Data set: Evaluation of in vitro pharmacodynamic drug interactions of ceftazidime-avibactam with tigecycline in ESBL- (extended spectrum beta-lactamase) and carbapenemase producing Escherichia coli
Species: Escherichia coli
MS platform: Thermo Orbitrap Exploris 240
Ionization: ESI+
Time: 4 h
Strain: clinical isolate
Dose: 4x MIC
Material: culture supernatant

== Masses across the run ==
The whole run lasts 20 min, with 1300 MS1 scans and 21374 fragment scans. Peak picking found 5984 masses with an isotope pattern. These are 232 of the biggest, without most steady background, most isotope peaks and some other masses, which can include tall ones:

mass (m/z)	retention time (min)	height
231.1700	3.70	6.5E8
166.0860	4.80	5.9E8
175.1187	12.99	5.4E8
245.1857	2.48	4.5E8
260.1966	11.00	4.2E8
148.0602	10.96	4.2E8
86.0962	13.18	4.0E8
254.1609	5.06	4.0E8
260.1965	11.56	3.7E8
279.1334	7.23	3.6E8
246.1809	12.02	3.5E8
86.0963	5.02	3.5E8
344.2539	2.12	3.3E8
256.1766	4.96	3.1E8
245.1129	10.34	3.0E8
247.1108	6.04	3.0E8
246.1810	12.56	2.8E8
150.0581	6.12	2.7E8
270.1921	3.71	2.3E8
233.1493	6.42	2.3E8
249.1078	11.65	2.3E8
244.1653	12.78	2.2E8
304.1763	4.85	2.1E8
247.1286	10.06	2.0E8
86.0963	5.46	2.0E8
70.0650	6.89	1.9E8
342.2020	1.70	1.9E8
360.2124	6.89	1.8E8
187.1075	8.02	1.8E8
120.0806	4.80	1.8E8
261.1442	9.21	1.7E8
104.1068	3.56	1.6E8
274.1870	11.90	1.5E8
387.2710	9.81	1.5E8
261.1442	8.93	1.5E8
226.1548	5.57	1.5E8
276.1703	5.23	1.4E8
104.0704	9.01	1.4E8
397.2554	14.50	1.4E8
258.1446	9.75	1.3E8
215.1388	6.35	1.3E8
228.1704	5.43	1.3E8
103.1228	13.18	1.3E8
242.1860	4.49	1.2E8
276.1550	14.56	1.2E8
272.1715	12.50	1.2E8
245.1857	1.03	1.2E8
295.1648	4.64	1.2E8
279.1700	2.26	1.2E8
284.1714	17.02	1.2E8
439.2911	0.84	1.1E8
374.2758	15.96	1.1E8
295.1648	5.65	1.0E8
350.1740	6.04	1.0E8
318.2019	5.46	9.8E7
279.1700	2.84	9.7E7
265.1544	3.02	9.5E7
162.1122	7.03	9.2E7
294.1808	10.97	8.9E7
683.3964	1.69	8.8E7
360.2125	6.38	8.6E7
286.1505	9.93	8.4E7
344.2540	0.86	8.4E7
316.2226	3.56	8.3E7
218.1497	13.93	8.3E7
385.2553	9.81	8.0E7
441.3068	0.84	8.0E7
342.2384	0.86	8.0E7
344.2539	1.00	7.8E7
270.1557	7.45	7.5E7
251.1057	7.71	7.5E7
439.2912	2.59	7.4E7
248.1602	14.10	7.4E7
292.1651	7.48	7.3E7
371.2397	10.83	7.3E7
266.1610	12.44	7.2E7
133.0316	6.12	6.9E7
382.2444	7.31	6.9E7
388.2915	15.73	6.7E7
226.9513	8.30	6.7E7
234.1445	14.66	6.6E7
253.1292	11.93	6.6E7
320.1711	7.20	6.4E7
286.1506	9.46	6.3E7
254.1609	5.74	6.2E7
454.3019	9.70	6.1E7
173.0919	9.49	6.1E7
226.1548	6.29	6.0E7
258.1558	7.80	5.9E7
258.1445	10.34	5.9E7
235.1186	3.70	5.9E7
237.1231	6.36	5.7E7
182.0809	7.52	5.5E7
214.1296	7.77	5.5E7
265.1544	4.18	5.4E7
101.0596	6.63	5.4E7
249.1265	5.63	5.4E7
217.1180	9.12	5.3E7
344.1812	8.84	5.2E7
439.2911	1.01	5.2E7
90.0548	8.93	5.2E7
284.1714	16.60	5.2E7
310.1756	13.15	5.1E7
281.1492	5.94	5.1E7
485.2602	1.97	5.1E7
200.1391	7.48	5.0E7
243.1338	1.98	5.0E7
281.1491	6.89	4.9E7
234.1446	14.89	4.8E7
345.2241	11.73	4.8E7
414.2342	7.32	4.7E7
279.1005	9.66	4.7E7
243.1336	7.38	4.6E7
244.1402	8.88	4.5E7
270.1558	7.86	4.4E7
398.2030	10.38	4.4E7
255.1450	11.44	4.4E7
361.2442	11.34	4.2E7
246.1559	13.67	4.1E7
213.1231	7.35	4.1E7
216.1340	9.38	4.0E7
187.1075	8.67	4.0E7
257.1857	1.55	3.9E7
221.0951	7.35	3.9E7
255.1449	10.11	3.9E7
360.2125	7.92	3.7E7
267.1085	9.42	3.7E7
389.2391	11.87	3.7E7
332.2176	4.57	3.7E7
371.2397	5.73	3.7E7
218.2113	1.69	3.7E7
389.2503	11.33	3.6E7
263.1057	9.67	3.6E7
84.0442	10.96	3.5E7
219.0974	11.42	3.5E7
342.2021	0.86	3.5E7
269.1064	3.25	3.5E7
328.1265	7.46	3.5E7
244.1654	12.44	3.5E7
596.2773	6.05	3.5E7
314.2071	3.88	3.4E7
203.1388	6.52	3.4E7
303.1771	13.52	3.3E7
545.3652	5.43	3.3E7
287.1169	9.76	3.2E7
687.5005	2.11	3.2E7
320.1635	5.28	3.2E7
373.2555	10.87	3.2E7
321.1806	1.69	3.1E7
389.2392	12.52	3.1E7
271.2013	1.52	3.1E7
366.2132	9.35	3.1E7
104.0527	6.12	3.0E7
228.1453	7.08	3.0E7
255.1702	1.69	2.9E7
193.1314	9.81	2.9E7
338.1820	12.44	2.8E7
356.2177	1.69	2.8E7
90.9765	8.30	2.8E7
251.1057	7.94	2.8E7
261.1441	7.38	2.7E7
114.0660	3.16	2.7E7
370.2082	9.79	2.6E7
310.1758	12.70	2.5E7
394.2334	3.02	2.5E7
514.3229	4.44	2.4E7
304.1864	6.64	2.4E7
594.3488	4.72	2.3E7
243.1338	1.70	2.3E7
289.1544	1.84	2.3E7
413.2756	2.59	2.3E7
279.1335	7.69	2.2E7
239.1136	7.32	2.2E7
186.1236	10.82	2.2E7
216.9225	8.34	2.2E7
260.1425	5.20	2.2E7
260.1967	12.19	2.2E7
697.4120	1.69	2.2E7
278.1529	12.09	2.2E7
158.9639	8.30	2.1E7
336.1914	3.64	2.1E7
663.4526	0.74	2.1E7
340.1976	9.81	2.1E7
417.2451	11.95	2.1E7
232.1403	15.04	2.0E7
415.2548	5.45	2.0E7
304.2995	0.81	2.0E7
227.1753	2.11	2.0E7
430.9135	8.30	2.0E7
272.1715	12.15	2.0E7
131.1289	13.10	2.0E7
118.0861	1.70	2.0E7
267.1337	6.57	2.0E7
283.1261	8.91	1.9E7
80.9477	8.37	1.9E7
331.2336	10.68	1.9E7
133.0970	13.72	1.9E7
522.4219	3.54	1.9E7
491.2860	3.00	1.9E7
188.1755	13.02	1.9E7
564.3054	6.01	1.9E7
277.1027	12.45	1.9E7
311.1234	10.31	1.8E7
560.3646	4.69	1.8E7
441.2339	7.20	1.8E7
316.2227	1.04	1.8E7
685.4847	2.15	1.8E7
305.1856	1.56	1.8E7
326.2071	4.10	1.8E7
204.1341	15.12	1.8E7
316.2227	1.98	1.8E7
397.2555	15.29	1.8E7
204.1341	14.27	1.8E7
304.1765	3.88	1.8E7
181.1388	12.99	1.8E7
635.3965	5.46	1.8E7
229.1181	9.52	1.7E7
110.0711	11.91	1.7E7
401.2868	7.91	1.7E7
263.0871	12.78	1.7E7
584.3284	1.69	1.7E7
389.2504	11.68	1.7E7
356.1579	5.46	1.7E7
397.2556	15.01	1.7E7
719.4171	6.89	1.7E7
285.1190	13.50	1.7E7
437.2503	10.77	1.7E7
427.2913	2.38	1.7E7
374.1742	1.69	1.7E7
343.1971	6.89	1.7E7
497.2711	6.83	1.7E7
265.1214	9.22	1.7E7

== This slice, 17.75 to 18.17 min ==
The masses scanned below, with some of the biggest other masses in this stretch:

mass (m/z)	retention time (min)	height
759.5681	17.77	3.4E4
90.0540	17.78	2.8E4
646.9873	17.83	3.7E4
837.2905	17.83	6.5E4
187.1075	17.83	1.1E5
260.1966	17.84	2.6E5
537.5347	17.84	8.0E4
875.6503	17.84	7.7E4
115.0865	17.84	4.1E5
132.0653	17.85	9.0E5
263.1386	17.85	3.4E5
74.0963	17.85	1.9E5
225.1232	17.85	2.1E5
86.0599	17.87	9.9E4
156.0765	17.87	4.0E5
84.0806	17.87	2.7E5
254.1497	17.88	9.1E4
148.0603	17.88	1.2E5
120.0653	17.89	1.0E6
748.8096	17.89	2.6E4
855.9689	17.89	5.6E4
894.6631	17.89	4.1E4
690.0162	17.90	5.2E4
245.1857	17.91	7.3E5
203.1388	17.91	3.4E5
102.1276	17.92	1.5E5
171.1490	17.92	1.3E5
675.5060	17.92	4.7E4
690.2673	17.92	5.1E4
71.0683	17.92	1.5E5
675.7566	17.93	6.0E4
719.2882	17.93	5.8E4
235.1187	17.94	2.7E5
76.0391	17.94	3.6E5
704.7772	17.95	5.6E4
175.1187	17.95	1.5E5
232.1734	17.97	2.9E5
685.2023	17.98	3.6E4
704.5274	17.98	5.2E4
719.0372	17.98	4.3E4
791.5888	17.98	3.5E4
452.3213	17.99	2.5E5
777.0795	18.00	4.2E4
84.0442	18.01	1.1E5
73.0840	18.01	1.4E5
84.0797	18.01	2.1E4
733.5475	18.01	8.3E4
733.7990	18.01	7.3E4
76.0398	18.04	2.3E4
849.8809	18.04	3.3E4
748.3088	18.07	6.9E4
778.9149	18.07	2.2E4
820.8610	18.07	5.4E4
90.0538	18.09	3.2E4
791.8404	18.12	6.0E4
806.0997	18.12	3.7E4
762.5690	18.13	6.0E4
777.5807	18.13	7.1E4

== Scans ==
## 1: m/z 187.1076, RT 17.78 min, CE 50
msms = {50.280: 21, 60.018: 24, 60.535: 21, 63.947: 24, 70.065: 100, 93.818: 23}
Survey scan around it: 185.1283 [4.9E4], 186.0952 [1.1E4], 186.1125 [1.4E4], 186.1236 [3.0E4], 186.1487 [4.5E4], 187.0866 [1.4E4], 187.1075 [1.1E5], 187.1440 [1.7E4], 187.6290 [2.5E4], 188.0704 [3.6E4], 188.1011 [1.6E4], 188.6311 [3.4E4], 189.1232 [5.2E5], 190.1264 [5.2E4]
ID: C8H15N2O3+; most likely C8H14N2O3 as [M+H]+. No structure assigned. Much of the strong signal is not assigned to this ion.

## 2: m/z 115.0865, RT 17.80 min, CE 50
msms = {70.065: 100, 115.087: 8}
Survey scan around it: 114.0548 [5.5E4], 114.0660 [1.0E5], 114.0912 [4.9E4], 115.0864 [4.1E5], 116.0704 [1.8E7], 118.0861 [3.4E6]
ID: The ion is C5H11N2O+. Confidence 0.98. Class: Carboxylic acids and derivatives. This scan alone may not settle the call.
Annotated peaks:
  m/z 70.065 C4H8N+
  m/z 115.087 precursor

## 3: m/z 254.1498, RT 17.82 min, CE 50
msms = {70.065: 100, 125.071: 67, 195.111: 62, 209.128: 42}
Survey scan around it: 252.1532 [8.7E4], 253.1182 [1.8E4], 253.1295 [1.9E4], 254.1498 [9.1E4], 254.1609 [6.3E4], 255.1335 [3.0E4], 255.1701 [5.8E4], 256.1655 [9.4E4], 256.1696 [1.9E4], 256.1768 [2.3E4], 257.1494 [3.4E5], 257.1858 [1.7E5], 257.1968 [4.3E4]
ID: Ion formula probably C12H20N3O3+. Confidence 0.70.
Annotated peaks:
  m/z 70.065 C4H8N+
  m/z 125.071 C6H9N2O+
  m/z 209.128 C11H17N2O2+

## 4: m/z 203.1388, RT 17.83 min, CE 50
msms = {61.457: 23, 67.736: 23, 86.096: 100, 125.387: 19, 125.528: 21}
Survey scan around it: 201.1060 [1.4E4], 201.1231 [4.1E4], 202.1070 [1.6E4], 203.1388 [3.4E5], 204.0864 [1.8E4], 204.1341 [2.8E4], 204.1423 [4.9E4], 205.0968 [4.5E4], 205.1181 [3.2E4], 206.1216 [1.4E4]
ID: C9H19N2O3+; most likely C9H18N2O3 as [M+H]+. No structure assigned. Confidence 0.92. Class: Carboxylic acids and derivatives. This scan alone may not settle the call.
Candidates for C9H18N2O3 [M+H]+, with the chance of each:
  Ala-Leu, CC(C)CC(NC(=O)C(C)N)C(=O)O 0.48
  Ala-Ile, CCC(C)C(NC(=O)C(C)N)C(=O)O 0.09
  none of these 0.43
Annotated peaks:
  m/z 86.096 C5H12N+

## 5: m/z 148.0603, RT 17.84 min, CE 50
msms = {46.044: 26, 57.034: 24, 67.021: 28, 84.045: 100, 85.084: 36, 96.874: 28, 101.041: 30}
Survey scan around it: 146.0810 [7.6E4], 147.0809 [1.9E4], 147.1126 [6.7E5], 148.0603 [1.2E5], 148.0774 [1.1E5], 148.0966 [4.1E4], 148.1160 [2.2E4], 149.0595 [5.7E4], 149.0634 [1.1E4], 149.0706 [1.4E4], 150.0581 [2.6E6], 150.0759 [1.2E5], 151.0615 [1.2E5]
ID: C5H10NO4+; most likely C5H9NO4 as [M+H]+. No structure assigned. Much of the strong signal is not assigned to this ion. The spectrum may be mixed.

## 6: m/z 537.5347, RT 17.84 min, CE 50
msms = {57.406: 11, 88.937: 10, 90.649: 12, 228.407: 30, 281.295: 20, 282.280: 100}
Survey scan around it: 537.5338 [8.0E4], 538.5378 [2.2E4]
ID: The ion is C34H69N2O2+. Confidence 0.99. Class: Fatty Acyls.
Annotated peaks:
  m/z 281.295 C18H37N2+
  m/z 282.280 C18H36NO+

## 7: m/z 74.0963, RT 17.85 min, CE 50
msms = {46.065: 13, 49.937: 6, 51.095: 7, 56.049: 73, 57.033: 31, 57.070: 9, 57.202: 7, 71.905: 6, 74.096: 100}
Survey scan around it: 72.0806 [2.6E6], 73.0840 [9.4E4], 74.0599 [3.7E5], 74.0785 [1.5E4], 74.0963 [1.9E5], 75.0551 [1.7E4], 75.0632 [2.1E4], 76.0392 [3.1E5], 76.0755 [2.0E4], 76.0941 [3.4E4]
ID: C4H12N+; most likely C4H11N as [M+H]+. No structure assigned. The spectrum may be mixed.

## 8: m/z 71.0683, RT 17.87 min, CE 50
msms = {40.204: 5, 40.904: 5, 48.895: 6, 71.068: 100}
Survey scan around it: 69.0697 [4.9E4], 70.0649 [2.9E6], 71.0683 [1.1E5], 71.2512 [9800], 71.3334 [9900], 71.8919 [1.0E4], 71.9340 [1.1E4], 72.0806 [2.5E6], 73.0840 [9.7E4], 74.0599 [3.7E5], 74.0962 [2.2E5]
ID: The ion is C4H8N+. The selected precursor is its M+1 isotope peak.

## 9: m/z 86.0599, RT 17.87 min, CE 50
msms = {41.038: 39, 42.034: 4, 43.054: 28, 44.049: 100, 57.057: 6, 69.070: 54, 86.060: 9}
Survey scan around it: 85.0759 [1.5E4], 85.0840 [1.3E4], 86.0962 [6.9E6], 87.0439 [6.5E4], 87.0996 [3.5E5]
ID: C4H8NO+; most likely C4H7NO as [M+H]+. No structure assigned. Confidence 0.89. The spectrum may be mixed.
Candidates for C4H7NO [M+H]+, with the chance of each:
  pyrrolidin-3-one, O=C1CCNC1 0.10
  2-methylazetidin-3-one, CC1NCC1=O 0.03
  none of these 0.87
Annotated peaks:
  m/z 41.038 C3H5+
  m/z 42.034 C2H4N+
  m/z 43.054 C3H7+
  m/z 44.049 C2H6N+
  m/z 86.060 precursor

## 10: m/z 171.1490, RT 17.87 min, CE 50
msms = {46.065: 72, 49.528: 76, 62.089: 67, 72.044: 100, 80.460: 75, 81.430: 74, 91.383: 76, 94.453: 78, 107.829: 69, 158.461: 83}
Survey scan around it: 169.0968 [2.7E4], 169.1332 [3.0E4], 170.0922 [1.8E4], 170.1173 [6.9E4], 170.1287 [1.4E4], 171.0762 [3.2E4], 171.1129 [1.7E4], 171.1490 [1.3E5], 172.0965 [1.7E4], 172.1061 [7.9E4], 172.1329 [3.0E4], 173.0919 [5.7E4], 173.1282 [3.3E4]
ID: C9H19N2O+; most likely C9H18N2O as [M+H]+. No structure assigned. Much of the strong signal is not assigned to this ion.

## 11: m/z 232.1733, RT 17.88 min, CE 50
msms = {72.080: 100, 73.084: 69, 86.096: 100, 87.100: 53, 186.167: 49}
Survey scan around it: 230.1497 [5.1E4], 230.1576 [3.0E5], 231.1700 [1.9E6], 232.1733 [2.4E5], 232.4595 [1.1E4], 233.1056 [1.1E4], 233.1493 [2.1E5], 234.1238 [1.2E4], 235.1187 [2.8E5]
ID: [M+H]+ of C11H22N2O3; a weak lead is ValylIsoleucine, CCC(C)C(NC(=O)C(N)C(C)C)C(=O)O or something close to it. Confidence 0.51. Class: Carboxylic acids and derivatives. The selected precursor is its M+1 isotope peak.

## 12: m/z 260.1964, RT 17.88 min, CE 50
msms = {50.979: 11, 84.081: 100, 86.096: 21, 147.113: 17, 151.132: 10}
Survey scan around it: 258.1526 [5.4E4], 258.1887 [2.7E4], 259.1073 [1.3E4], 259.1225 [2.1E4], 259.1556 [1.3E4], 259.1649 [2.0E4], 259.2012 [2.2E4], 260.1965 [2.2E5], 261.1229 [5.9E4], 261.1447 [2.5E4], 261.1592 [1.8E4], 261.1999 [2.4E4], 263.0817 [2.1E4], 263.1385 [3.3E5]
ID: C12H26N3O3+; most likely C12H25N3O3 as [M+H]+. No structure assigned. Confidence 0.86. Class: Carboxylic acids and derivatives.
Candidates for C12H25N3O3 [M+H]+, with the chance of each:
  H-Lys-Leu-OH, CC(C)CC(NC(=O)C(N)CCCCN)C(=O)O 0.29
  leucyllysine, CC(C)CC(N)C(=O)NC(CCCCN)C(=O)O 0.05
  none of these 0.66
Annotated peaks:
  m/z 84.081 C5H10N+
  m/z 86.096 C5H12N+
  m/z 147.113 C6H15N2O2+

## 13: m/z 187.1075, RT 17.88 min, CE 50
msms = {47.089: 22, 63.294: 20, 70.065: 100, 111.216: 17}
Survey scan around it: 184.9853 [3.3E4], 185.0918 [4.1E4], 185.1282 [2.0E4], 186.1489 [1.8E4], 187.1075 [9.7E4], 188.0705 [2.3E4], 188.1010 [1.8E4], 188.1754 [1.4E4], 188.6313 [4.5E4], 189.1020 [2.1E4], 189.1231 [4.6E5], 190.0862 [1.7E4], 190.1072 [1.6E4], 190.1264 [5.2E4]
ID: C8H15N2O3+; most likely C8H14N2O3 as [M+H]+. No structure assigned. This scan alone may not settle the call. Confidence 0.72.
Candidates for C8H14N2O3 [M+H]+, with the chance of each:
  Alanyl-proline, CC(N)C(=O)N1CCCC1C(=O)O 0.11
  Methyl prolylglycinate, COC(=O)CNC(=O)C1CCCN1 0.06
  none of these 0.83
Annotated peaks:
  m/z 70.065 C4H8N+

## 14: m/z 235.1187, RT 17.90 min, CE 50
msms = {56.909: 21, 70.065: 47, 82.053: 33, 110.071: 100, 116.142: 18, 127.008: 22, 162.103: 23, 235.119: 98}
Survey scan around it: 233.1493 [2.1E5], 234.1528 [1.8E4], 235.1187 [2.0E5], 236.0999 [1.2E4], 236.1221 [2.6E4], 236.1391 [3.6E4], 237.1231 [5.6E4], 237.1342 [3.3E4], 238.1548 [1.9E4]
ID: Likely Cyclo(his-pro), O=C1C(Cc2cnc[nH]2)N=C(O)C2CCCN12 (C11H14N4O2, [M+H]+). Confidence 0.83. Class: Carboxylic acids and derivatives.
Candidates for C11H14N4O2 [M+H]+, with the chance of each:
  Cyclo(his-pro), O=C1C(Cc2cnc[nH]2)N=C(O)C2CCCN12 0.83
  none of these 0.17
Annotated peaks:
  m/z 70.065 C4H8N+ pyrrolinium (proline/pyrrolidine immonium)
  m/z 110.071 C5H8N3+ histidine immonium
  m/z 162.103 C9H12N3+
  m/z 235.119 precursor

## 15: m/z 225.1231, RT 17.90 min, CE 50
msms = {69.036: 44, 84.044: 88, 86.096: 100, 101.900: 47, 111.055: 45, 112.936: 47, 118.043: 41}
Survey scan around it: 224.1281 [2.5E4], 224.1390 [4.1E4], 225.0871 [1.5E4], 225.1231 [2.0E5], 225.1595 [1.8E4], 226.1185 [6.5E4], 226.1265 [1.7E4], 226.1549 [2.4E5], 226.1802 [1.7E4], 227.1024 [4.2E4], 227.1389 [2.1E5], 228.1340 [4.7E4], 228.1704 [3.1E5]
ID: Ion formula probably C11H17N2O3+. Confidence 0.79.
Candidates for C11H18N2O4 [M+H-H2O]+, with the chance of each:
  Pyroglutamylleucine, CC(C)CC(NC(=O)C1CCC(=O)N1)C(=O)O 0.12
  none of these 0.88
Annotated peaks:
  m/z 84.044 C4H6NO+
  m/z 86.096 C5H12N+
  m/z 111.055 C5H7N2O+

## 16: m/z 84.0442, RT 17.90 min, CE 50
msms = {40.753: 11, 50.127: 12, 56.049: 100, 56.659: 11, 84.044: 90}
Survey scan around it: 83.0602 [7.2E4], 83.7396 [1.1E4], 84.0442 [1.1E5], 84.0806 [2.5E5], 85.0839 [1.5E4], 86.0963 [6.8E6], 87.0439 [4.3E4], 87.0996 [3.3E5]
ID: The ion is C4H6NO+. This scan alone may not settle the call. Confidence 0.98. The spectrum may be mixed.
Annotated peaks:
  m/z 56.049 C3H6N+
  m/z 84.044 precursor

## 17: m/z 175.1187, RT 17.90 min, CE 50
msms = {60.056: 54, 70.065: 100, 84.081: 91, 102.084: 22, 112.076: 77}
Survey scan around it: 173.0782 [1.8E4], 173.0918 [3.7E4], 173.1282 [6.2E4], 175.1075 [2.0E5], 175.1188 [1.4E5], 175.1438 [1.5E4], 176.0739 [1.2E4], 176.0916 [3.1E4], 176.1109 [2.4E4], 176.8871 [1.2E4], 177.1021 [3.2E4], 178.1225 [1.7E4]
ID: [M+H]+ of C6H14N4O2; a weak lead is Arginine, NC(N)=NCCCC(N)C(=O)O or something close to it. Confidence 0.53. Class: Carboxylic acids and derivatives. The spectrum may be mixed.
Candidates for C6H14N4O2 [M+H]+, with the chance of each:
  Arginine, NC(N)=NCCCC(N)C(=O)O 0.48
  none of these 0.52
Annotated peaks:
  m/z 70.065 C4H8N+
  m/z 84.081 C5H10N+

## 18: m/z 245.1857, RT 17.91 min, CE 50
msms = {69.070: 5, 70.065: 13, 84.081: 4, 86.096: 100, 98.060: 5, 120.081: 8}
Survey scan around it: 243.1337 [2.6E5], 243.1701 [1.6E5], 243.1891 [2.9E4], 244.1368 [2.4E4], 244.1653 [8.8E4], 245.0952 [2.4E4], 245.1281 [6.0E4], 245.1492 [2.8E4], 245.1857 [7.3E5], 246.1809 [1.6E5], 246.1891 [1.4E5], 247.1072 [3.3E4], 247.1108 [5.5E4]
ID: [M+H]+ of C12H24N2O3; a weak lead is H-Leu-Ile-OH, CCC(C)C(NC(=O)C(N)CC(C)C)C(=O)O or something close to it. Confidence 0.57. Class: Carboxylic acids and derivatives.
Annotated peaks:
  m/z 69.070 C5H9+
  m/z 70.065 C4H8N+
  m/z 84.081 C5H10N+
  m/z 86.096 C5H12N+
  m/z 98.060 C5H8NO+
  m/z 120.081 C8H10N+

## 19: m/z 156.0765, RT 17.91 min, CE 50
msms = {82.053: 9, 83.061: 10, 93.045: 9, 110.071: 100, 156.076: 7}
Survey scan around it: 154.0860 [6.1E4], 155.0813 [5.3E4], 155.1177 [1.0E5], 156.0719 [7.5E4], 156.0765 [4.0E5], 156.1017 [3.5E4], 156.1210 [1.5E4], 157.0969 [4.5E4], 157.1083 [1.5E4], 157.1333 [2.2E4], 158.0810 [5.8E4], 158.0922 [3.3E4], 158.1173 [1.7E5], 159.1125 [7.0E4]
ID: [M+H]+ of C6H9N3O2; a weak lead is histidine, NC(Cc1c[nH]cn1)C(=O)O or something close to it. Confidence 0.61. Class: Carboxylic acids and derivatives.
Candidates for C6H9N3O2 [M+H]+, with the chance of each:
  histidine, NC(Cc1c[nH]cn1)C(=O)O 0.49
  [2-amino-2-(1H-imidazol-5-yl)ethyl] formate, NC(COC=O)c1cnc[nH]1 0.05
  none of these 0.46
Annotated peaks:
  m/z 83.061 C4H7N2+
  m/z 93.045 C5H5N2+
  m/z 110.071 C5H8N3+
  m/z 156.076 precursor

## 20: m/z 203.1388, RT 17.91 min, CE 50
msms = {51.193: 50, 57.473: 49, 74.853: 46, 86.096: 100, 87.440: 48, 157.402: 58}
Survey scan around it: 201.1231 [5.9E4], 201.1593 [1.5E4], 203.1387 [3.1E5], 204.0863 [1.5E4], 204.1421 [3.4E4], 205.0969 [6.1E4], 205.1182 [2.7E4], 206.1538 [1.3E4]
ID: The ion is C9H19N2O3+. This scan alone may not settle the call. Much of the strong signal is not assigned to this ion.

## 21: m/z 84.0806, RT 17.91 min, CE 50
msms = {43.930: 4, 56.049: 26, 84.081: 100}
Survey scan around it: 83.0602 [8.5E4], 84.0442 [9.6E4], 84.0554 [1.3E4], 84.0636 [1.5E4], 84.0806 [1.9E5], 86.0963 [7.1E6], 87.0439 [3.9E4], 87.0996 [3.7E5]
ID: The ion is C5H10N+. This scan alone may not settle the call. Confidence 0.98.
Candidates for C5H9N [M+H]+, with the chance of each:
  Pentanenitrile, CCCCC#N 0.11
  2-Methylbutyronitrile, CCC(C)C#N 0.04
  none of these 0.85
Annotated peaks:
  m/z 56.049 C3H6N+
  m/z 84.081 precursor

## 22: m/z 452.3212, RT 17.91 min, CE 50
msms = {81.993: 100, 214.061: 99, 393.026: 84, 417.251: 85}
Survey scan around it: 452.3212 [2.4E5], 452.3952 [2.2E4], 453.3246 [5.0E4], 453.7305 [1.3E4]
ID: Ion formula probably C22H46NO8+. This scan alone may not settle the call.

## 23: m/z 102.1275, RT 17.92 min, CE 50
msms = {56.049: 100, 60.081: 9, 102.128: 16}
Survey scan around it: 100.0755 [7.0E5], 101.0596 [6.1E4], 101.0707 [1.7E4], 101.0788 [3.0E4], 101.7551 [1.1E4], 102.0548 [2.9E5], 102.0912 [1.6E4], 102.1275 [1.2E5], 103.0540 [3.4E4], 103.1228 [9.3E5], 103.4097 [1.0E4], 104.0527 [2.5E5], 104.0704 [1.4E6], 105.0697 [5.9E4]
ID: The ion is C6H16N+. The spectrum may be mixed.

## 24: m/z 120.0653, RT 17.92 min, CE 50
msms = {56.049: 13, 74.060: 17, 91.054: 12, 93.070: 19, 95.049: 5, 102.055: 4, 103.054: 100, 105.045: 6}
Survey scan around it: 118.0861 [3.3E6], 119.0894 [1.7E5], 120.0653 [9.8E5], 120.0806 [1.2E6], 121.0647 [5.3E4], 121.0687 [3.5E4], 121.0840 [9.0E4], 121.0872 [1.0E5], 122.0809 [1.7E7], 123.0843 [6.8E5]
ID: The ion is C4H10NO3+. The spectrum may be mixed.

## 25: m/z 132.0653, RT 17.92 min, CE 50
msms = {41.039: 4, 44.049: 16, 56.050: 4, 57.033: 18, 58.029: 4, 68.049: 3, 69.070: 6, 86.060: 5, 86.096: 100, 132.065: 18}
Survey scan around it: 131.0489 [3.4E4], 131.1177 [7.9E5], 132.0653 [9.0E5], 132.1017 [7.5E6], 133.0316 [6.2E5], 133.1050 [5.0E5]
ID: The ion is C5H10NO3+. Much of the strong signal is not assigned to this ion. The spectrum may be mixed.

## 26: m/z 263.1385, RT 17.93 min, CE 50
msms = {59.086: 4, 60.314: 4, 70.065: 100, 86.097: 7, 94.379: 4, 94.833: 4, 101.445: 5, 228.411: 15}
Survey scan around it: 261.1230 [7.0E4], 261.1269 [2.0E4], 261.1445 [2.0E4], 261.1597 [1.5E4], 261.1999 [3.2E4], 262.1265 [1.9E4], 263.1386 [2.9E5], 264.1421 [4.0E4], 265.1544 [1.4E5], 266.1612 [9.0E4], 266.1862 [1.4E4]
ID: C14H19N2O3+; most likely C14H18N2O3 as [M+H]+. No structure assigned. Confidence 0.79.
Candidates for C14H18N2O3 [M+H]+, with the chance of each:
  Prolylyphenylalanine, O=C(O)C(Cc1ccccc1)NC(=O)C1CCCN1 0.29
  none of these 0.71
Annotated peaks:
  m/z 70.065 C4H8N+
  m/z 86.097 C5H12N+

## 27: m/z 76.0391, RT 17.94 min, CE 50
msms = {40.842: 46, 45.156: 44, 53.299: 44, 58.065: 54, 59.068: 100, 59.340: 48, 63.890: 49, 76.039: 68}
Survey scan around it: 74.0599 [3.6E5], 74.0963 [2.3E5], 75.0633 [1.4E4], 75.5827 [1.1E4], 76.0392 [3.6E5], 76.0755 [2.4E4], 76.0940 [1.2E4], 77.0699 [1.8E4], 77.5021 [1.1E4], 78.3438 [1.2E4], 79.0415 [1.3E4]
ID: Ion formula probably C2H6NO2+. Much of the strong signal is not assigned to this ion.

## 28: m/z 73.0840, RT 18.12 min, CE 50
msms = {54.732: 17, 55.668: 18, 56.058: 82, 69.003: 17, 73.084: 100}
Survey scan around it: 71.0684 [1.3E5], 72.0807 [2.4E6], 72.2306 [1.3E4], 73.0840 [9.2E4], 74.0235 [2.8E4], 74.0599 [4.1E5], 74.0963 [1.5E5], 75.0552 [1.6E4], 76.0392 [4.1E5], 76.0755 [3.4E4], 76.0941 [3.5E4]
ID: The ion is C4H10N+. The selected precursor is its M+1 isotope peak.

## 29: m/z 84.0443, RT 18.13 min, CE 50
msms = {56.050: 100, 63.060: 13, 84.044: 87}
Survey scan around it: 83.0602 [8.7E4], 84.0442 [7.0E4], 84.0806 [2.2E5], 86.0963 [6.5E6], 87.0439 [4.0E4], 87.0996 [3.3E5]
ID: C4H6NO+; most likely C4H5NO as [M+H]+. No structure assigned. This scan alone may not settle the call. Confidence 0.79. The spectrum may be mixed.
Annotated peaks:
  m/z 56.050 C3H6N+
  m/z 84.044 precursor

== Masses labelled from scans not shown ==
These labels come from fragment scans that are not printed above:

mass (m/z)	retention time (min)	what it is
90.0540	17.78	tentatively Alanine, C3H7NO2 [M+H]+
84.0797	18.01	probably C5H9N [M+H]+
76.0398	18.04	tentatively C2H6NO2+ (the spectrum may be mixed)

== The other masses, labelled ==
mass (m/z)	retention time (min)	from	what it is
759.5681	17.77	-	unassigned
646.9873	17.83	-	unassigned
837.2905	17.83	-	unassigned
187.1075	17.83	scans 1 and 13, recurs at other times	probably C8H14N2O3 [M+H]+ (the spectrum may be mixed) (perhaps background, or a peak's tail)
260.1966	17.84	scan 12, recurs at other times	probably C12H25N3O3 [M+H]+ (perhaps background, or a peak's tail)
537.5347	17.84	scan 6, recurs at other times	C34H69N2O2+ (perhaps background, or a peak's tail)
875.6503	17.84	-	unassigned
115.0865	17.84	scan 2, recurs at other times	probably C5H11N2O+ (perhaps background, or a peak's tail)
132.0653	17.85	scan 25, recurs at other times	probably C5H10NO3+ (the spectrum may be mixed) (perhaps background, or a peak's tail)
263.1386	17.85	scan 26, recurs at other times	probably C14H18N2O3 [M+H]+ (perhaps background, or a peak's tail)
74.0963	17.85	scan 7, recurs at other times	probably C4H11N [M+H]+ (the spectrum may be mixed) (perhaps background, or a peak's tail)
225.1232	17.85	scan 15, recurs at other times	tentatively C11H17N2O3+ (perhaps background, or a peak's tail)
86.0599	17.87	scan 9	probably C4H7NO [M+H]+ (the spectrum may be mixed)
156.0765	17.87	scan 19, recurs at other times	tentatively histidine or an isomer, C6H9N3O2 [M+H]+ (perhaps background, or a peak's tail)
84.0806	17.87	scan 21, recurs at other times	probably C5H10N+ (perhaps background, or a peak's tail)
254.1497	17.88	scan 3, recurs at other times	tentatively C12H20N3O3+ (perhaps background, or a peak's tail)
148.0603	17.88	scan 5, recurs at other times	probably C5H9NO4 [M+H]+ (the spectrum may be mixed) (perhaps background, or a peak's tail)
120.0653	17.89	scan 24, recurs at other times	probably C4H10NO3+ (the spectrum may be mixed) (perhaps background, or a peak's tail)
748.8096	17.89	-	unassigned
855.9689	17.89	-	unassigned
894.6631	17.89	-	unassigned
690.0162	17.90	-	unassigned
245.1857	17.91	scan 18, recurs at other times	tentatively H-Leu-Ile-OH or an isomer, C12H24N2O3 [M+H]+ (perhaps background, or a peak's tail)
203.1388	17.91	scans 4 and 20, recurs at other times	probably C9H18N2O3 [M+H]+ (perhaps background, or a peak's tail)
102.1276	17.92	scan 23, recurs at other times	probably C6H16N+ (the spectrum may be mixed) (perhaps background, or a peak's tail)
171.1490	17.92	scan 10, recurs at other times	probably C9H18N2O [M+H]+ (the spectrum may be mixed) (perhaps background, or a peak's tail)
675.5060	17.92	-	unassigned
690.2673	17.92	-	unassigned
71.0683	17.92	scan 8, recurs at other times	perhaps an isotope peak of C4H8N+ (perhaps background, or a peak's tail)
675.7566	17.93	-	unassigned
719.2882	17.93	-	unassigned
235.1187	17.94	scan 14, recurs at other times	likely Cyclo(his-pro), C11H14N4O2 [M+H]+ (perhaps background, or a peak's tail)
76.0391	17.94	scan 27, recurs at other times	tentatively C2H6NO2+ (the spectrum may be mixed) (perhaps background, or a peak's tail)
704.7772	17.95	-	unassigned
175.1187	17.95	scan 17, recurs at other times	tentatively Arginine or an isomer, C6H14N4O2 [M+H]+ (the spectrum may be mixed) (perhaps background, or a peak's tail)
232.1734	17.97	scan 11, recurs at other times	perhaps an isotope peak of C11H23N2O3+ (perhaps background, or a peak's tail)
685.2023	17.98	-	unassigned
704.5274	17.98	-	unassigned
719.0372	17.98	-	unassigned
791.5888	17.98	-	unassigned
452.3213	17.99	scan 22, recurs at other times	tentatively C22H46NO8+ (perhaps background, or a peak's tail)
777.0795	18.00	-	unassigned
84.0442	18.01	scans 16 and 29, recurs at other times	probably C4H5NO [M+H]+ (the spectrum may be mixed) (perhaps background, or a peak's tail)
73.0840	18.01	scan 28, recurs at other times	perhaps an isotope peak of C4H10N+ (perhaps background, or a peak's tail)
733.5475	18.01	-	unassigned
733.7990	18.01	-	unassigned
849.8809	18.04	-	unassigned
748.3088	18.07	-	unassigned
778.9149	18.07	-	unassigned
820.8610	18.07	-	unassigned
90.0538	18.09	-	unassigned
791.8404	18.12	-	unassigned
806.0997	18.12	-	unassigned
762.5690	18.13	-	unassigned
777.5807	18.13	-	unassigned